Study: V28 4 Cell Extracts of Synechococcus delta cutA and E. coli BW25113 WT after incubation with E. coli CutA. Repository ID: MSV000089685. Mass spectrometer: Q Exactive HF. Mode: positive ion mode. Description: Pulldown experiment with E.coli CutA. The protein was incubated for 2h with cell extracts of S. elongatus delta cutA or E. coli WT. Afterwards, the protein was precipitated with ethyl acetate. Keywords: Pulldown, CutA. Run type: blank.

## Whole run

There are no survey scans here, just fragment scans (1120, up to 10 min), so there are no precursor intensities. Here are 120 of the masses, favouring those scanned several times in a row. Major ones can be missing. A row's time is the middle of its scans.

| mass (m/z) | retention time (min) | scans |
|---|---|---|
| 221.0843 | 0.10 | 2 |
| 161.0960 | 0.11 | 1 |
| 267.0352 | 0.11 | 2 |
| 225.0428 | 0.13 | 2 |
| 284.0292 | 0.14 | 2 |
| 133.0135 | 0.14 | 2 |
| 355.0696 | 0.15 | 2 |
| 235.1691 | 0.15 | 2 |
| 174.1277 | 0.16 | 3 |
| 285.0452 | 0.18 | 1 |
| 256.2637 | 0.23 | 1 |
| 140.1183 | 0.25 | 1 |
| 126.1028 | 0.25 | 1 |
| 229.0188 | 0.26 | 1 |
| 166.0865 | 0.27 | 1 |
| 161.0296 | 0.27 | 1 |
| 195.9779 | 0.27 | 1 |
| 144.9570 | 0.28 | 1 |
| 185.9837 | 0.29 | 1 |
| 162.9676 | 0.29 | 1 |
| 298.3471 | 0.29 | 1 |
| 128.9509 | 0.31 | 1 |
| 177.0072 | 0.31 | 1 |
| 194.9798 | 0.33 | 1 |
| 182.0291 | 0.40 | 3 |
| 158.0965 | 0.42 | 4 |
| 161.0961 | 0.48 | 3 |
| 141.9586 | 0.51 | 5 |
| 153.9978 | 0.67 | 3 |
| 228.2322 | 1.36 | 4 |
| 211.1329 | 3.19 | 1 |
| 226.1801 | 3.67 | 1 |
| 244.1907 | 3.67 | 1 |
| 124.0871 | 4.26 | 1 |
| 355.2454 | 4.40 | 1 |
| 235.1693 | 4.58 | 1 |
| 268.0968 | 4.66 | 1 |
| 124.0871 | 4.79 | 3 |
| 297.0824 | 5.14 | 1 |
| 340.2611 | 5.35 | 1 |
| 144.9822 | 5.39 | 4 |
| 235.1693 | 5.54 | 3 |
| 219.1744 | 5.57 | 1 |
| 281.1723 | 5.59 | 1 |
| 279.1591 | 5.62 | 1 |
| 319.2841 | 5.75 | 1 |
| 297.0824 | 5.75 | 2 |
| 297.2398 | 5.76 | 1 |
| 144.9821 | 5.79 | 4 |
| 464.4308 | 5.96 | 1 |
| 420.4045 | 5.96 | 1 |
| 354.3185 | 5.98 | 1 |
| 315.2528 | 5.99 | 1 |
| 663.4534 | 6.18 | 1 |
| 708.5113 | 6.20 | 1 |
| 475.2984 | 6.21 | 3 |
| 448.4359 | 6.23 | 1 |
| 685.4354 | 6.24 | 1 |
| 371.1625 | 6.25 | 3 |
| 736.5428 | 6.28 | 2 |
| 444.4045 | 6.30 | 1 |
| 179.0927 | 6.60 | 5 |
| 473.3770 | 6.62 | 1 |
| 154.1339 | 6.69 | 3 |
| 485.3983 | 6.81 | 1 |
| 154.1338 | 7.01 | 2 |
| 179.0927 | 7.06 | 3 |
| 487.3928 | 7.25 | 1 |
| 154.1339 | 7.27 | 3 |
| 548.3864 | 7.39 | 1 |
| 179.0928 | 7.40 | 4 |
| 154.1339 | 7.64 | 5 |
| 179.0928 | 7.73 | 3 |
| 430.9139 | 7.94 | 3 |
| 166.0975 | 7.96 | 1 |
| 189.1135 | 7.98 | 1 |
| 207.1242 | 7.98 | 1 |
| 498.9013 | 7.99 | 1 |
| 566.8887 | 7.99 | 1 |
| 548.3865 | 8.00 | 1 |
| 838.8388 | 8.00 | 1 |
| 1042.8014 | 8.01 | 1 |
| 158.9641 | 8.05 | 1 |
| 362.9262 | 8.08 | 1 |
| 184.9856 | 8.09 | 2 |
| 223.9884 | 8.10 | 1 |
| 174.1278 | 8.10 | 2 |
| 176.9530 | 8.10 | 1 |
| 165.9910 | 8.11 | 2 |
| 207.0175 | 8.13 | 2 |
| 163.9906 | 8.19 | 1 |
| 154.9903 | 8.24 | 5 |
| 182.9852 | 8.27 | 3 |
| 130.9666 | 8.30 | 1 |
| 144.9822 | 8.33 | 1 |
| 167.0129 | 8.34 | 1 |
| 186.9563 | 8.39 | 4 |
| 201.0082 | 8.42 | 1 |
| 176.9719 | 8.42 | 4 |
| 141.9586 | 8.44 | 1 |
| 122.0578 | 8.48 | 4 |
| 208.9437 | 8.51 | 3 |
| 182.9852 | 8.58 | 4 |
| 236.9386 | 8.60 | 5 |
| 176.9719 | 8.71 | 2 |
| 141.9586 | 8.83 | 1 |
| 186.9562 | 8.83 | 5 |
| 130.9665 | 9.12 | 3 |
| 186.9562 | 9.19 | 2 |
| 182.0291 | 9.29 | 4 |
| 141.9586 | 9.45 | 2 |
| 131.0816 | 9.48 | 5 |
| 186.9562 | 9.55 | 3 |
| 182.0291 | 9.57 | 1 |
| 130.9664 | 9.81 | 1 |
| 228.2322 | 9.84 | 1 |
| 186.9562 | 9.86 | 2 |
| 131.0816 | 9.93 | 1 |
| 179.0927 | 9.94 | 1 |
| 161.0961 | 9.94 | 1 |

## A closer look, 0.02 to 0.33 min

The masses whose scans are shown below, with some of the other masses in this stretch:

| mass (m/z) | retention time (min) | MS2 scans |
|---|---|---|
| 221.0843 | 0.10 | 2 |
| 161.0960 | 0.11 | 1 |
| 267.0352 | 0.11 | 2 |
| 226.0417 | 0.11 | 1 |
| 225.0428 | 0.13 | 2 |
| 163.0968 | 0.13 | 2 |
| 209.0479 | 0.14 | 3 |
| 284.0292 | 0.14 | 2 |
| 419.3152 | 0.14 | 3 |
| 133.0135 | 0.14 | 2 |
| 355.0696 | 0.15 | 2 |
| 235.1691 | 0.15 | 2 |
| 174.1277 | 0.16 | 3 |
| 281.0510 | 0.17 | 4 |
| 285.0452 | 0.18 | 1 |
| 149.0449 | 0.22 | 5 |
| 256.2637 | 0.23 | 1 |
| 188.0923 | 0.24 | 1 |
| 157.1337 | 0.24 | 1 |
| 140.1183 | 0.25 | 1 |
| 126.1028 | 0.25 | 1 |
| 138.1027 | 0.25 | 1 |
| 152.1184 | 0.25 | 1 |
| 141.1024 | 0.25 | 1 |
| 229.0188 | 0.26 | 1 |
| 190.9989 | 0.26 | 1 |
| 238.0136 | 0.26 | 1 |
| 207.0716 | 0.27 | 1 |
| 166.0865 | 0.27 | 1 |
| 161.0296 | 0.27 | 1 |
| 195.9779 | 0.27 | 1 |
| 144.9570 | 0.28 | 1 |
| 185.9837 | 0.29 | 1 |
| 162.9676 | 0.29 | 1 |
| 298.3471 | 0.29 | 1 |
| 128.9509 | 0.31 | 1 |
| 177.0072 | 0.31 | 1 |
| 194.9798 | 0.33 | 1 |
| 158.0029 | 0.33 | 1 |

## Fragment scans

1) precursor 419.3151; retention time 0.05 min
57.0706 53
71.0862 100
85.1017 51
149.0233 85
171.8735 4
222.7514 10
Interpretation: Ion C26H43O4+, likely [M+H]+ of C26H42O4; structure open. Estimated probability 0.97. Class: Benzene and substituted derivatives.
Fragment ions:
- 57.0706 C4H9+
- 71.0862 C5H11+
- 85.1017 C6H13+
- 149.0233 C8H5O3+

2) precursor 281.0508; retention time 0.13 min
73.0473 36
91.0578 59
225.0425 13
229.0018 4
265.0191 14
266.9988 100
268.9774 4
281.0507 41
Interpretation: Reads as siloxane background ion. Estimated probability 0.95.

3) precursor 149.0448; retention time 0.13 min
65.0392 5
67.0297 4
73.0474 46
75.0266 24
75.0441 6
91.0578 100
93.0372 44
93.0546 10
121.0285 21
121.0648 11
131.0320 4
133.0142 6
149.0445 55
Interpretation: By mass alone: 93.0546 C3H9O3+, 75.0441 C3H7O2+.

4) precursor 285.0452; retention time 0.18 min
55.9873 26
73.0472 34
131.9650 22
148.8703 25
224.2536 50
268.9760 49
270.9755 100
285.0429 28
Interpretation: Reads as inorganic or metal-containing ion. Estimated probability 0.65.

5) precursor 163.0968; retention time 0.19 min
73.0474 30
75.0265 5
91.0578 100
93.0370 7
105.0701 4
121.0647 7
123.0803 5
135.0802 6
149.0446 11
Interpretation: No confident match or formula.

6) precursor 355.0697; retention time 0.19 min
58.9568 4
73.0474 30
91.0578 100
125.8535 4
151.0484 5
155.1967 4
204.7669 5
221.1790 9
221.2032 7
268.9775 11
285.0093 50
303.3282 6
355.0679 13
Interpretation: Reads as siloxane background ion. Estimated probability 0.95.

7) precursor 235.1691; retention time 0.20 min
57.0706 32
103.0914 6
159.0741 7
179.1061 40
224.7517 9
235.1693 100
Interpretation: Ion C15H23O2+, likely [M+H]+ of C15H22O2; structure open. Estimated probability 0.91.
Fragment ions:
- 57.0706 C4H9+
- 179.1061 C11H15O2+
- 235.1693 precursor
Chance of each structure for C15H22O2 [M+H]+:
- 3,5-Ditert-butyl-4-hydroxybenzaldehyde, CC(C)(C)c1cc(C=O)cc(C(C)(C)C)c1O: 32%
- 3,5-Di-tert-butylsalicylaldehyde, CC(C)(C)c1cc(C=O)c(O)c(C(C)(C)C)c1: 5%
- 1-(4-butoxyphenyl)pentan-1-one, CCCCOc1ccc(C(=O)CCCC)cc1: 4%
- something else: 59%

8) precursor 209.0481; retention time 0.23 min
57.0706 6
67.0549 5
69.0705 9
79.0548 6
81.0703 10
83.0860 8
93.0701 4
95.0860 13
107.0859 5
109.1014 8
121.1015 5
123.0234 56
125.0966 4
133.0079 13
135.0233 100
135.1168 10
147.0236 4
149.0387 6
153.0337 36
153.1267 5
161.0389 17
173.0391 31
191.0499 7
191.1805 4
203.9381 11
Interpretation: Reads as calcium adduct ion (CaC9H13O3+). Estimated probability 0.57.

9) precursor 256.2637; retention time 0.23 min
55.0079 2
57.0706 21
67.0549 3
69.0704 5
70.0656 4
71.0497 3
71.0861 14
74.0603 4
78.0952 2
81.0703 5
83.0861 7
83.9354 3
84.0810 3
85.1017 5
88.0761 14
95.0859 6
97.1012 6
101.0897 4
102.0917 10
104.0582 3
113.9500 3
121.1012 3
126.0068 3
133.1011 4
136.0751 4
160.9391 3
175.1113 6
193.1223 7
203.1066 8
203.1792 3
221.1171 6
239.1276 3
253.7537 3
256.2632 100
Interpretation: Tentatively Palmitamide, CCCCCCCCCCCCCCCC(N)=O or a related isomer (C16H33NO, [M+H]+). Estimated probability 0.69.
Fragment ions:
- 57.0706 C4H9+
- 67.0549 C5H7+
- 69.0704 C5H9+
- 70.0656 C4H8N+
- 71.0497 C4H7O+
- 71.0861 C5H11+
- 74.0603 C3H8NO+
- 81.0703 C6H9+
- 83.0861 C6H11+
- 84.0810 C5H10N+
- 85.1017 C6H13+
- 88.0761 C4H10NO+
- 95.0859 C7H11+
- 97.1012 C7H13+
- 102.0917 C5H12NO+
- 121.1012 C9H13+
- 256.2632 precursor

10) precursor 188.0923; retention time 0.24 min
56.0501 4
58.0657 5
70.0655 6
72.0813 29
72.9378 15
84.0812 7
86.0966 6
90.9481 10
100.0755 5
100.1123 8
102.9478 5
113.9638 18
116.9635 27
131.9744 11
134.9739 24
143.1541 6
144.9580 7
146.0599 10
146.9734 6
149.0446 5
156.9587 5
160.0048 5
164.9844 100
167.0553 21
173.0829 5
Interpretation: Reads as siloxane background ion. A better scan would help confirm this. Estimated probability 0.93.

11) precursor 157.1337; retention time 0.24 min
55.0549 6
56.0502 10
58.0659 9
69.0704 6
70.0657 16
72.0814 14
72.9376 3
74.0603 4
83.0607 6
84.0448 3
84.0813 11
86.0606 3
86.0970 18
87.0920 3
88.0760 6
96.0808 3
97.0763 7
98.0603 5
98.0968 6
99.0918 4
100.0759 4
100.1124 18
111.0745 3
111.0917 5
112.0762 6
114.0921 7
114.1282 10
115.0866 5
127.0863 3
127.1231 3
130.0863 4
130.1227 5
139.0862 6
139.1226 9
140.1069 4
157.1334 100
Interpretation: Ion formula C8H17N2O+; adduct and structure open. Estimated probability 0.94.
Fragment ions:
- 55.0549 C4H7+
- 56.0502 C3H6N+
- 58.0659 C3H8N+
- 69.0704 C5H9+
- 70.0657 C4H8N+
- 72.0814 C4H10N+
- 74.0603 C3H8NO+
- 83.0607 C4H7N2+
- 84.0448 C4H6NO+
- 84.0813 C5H10N+
- 86.0606 C4H8NO+
- 86.0970 C5H12N+
- 87.0920 C4H11N2+
- 88.0760 C4H10NO+
- 96.0808 C6H10N+
- 97.0763 C5H9N2+
- 98.0603 C5H8NO+
- 98.0968 C6H12N+
- 99.0918 C5H11N2+
- 100.0759 C5H10NO+
- 100.1124 C6H14N+
- 111.0917 C6H11N2+
- 112.0762 C6H10NO+
- 114.0921 C6H12NO+
- 114.1282 C7H16N+
- 115.0866 C5H11N2O+
- 127.0863 C6H11N2O+
- 127.1231 C7H15N2+
- 130.1227 C7H16NO+
- 139.1226 C8H15N2+
- 140.1069 C8H14NO+
- 157.1334 precursor

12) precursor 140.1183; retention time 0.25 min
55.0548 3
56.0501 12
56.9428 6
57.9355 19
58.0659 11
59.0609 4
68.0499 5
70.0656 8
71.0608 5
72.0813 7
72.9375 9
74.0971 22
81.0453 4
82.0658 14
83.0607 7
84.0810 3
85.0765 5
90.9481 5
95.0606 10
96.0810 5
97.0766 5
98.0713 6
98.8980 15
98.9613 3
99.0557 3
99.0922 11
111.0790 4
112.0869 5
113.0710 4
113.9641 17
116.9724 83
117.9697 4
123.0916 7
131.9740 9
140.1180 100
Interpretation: Tentative composition C7H14N3+.

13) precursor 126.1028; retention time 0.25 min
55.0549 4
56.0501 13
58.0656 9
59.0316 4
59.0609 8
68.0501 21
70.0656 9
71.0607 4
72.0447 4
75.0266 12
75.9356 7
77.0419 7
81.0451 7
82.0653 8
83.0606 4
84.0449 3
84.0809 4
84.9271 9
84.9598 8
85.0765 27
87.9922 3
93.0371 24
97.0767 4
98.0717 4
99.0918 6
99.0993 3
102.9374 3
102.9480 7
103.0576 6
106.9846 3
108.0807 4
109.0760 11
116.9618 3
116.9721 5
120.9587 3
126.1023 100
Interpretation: Tentative composition C6H12N3+. Estimated probability 0.88.
Fragment ions:
- 55.0549 C4H7+
- 56.0501 C3H6N+
- 58.0656 C3H8N+
- 59.0609 C2H7N2+
- 68.0501 C4H6N+
- 70.0656 C4H8N+
- 71.0607 C3H7N2+
- 81.0451 C4H5N2+
- 82.0653 C5H8N+
- 83.0606 C4H7N2+
- 84.0809 C5H10N+
- 85.0765 C4H9N2+
- 97.0767 C5H9N2+
- 98.0717 C4H8N3+
- 99.0918 C5H11N2+
- 109.0760 C6H9N2+
- 126.1023 precursor

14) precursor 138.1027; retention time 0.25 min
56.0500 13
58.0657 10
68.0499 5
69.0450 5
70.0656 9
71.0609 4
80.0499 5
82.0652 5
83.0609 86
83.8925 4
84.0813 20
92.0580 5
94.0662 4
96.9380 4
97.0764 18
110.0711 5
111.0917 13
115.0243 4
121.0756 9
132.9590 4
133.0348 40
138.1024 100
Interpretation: Ion formula C7H12N3+; adduct and structure open. Estimated probability 0.99.
Fragment ions:
- 56.0500 C3H6N+
- 58.0657 C3H8N+
- 68.0499 C4H6N+
- 69.0450 C3H5N2+
- 70.0656 C4H8N+
- 71.0609 C3H7N2+
- 80.0499 C5H6N+
- 82.0652 C5H8N+
- 83.0609 C4H7N2+
- 84.0813 C5H10N+
- 94.0662 C6H8N+
- 97.0764 C5H9N2+
- 110.0711 C5H8N3+
- 111.0917 C6H11N2+
- 121.0756 C7H9N2+
- 138.1024 precursor

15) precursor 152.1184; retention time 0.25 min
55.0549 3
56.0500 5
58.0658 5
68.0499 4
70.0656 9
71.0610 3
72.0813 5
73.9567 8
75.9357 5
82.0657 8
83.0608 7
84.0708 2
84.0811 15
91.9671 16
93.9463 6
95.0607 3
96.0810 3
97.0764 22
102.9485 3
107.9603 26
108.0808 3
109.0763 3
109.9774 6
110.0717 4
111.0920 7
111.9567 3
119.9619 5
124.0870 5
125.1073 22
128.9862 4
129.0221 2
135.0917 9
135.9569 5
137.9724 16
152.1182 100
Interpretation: Tentative composition C8H14N3+. Estimated probability 0.89.
Fragment ions:
- 55.0549 C4H7+
- 56.0500 C3H6N+
- 58.0658 C3H8N+
- 68.0499 C4H6N+
- 70.0656 C4H8N+
- 71.0610 C3H7N2+
- 72.0813 C4H10N+
- 82.0657 C5H8N+
- 83.0608 C4H7N2+
- 84.0811 C5H10N+
- 95.0607 C5H7N2+
- 96.0810 C6H10N+
- 97.0764 C5H9N2+
- 108.0808 C7H10N+
- 109.0763 C6H9N2+
- 110.0717 C5H8N3+
- 111.0920 C6H11N2+
- 124.0870 C6H10N3+
- 125.1073 C7H13N2+
- 135.0917 C8H11N2+
- 152.1182 precursor

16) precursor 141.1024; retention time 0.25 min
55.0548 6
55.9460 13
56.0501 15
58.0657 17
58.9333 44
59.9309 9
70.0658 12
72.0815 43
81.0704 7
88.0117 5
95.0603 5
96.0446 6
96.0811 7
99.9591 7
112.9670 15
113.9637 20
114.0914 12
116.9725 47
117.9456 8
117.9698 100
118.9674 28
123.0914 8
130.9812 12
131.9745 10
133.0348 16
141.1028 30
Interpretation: Ion formula C7H13N2O+; adduct and structure open. A better scan would help confirm this. Much of the strong signal is not assigned to this ion.

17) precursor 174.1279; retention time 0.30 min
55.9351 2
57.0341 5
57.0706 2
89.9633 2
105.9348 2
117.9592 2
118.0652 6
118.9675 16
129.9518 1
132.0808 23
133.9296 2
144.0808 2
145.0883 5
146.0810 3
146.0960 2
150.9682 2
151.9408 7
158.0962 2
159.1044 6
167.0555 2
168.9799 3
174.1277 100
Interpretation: Ion C12H16N+, likely [M+H]+ of C12H15N; structure open. Estimated probability 0.88.
Fragment ions:
- 57.0706 C4H9+
- 118.0652 C8H8N+
- 132.0808 C9H10N+
- 144.0808 C10H10N+
- 145.0883 C10H11N+•
- 146.0960 C10H12N+
- 158.0962 C11H12N+
- 159.1044 C11H13N+•
- 174.1277 precursor
Chance of each structure for C12H15N [M+H]+:
- 2,2,4-Trimethyl-1,2-dihydroquinoline, CC1=CC(C)(C)Nc2ccccc21: 23%
- something else: 77%

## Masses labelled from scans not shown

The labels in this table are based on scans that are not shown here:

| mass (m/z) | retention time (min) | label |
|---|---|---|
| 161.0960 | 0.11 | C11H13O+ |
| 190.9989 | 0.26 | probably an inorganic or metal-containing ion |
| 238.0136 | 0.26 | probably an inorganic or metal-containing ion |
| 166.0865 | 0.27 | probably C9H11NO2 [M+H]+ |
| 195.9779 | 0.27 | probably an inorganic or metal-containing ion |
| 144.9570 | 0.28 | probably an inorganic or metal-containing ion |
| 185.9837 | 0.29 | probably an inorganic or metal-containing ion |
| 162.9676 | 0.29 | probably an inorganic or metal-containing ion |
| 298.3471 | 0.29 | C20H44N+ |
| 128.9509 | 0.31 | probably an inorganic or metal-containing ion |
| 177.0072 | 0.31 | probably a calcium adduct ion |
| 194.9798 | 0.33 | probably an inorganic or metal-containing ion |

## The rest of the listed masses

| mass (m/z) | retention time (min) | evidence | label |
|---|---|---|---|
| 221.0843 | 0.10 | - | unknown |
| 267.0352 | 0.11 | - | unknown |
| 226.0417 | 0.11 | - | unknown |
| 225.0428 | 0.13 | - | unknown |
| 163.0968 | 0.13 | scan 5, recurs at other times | unknown (perhaps background, or a peak's tail) |
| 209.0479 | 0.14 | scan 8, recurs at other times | probably a calcium adduct ion (perhaps background, or a peak's tail) |
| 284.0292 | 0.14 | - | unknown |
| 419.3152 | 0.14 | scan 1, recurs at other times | probably C26H42O4 [M+H]+ (perhaps background, or a peak's tail) |
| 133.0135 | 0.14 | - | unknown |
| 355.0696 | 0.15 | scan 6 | probably a siloxane background ion |
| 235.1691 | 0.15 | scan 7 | probably C15H22O2 [M+H]+ |
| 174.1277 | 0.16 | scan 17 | probably C12H15N [M+H]+ |
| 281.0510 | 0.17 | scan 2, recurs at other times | probably a siloxane background ion (perhaps background, or a peak's tail) |
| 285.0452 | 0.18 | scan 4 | probably an inorganic or metal-containing ion |
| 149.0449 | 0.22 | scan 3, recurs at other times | unknown (perhaps background, or a peak's tail) |
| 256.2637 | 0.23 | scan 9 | tentatively Palmitamide or an isomer, C16H33NO [M+H]+, usually a lab contaminant |
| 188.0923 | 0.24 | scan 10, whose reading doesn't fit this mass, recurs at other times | unknown (perhaps background, or a peak's tail) |
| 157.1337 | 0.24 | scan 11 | C8H17N2O+ |
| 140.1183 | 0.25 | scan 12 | tentatively C7H14N3+ |
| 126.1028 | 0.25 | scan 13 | tentatively C6H12N3+ |
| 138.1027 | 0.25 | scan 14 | C7H12N3+ |
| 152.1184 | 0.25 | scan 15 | tentatively C8H14N3+ |
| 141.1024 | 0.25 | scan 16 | probably C7H13N2O+ (the spectrum may be mixed) |
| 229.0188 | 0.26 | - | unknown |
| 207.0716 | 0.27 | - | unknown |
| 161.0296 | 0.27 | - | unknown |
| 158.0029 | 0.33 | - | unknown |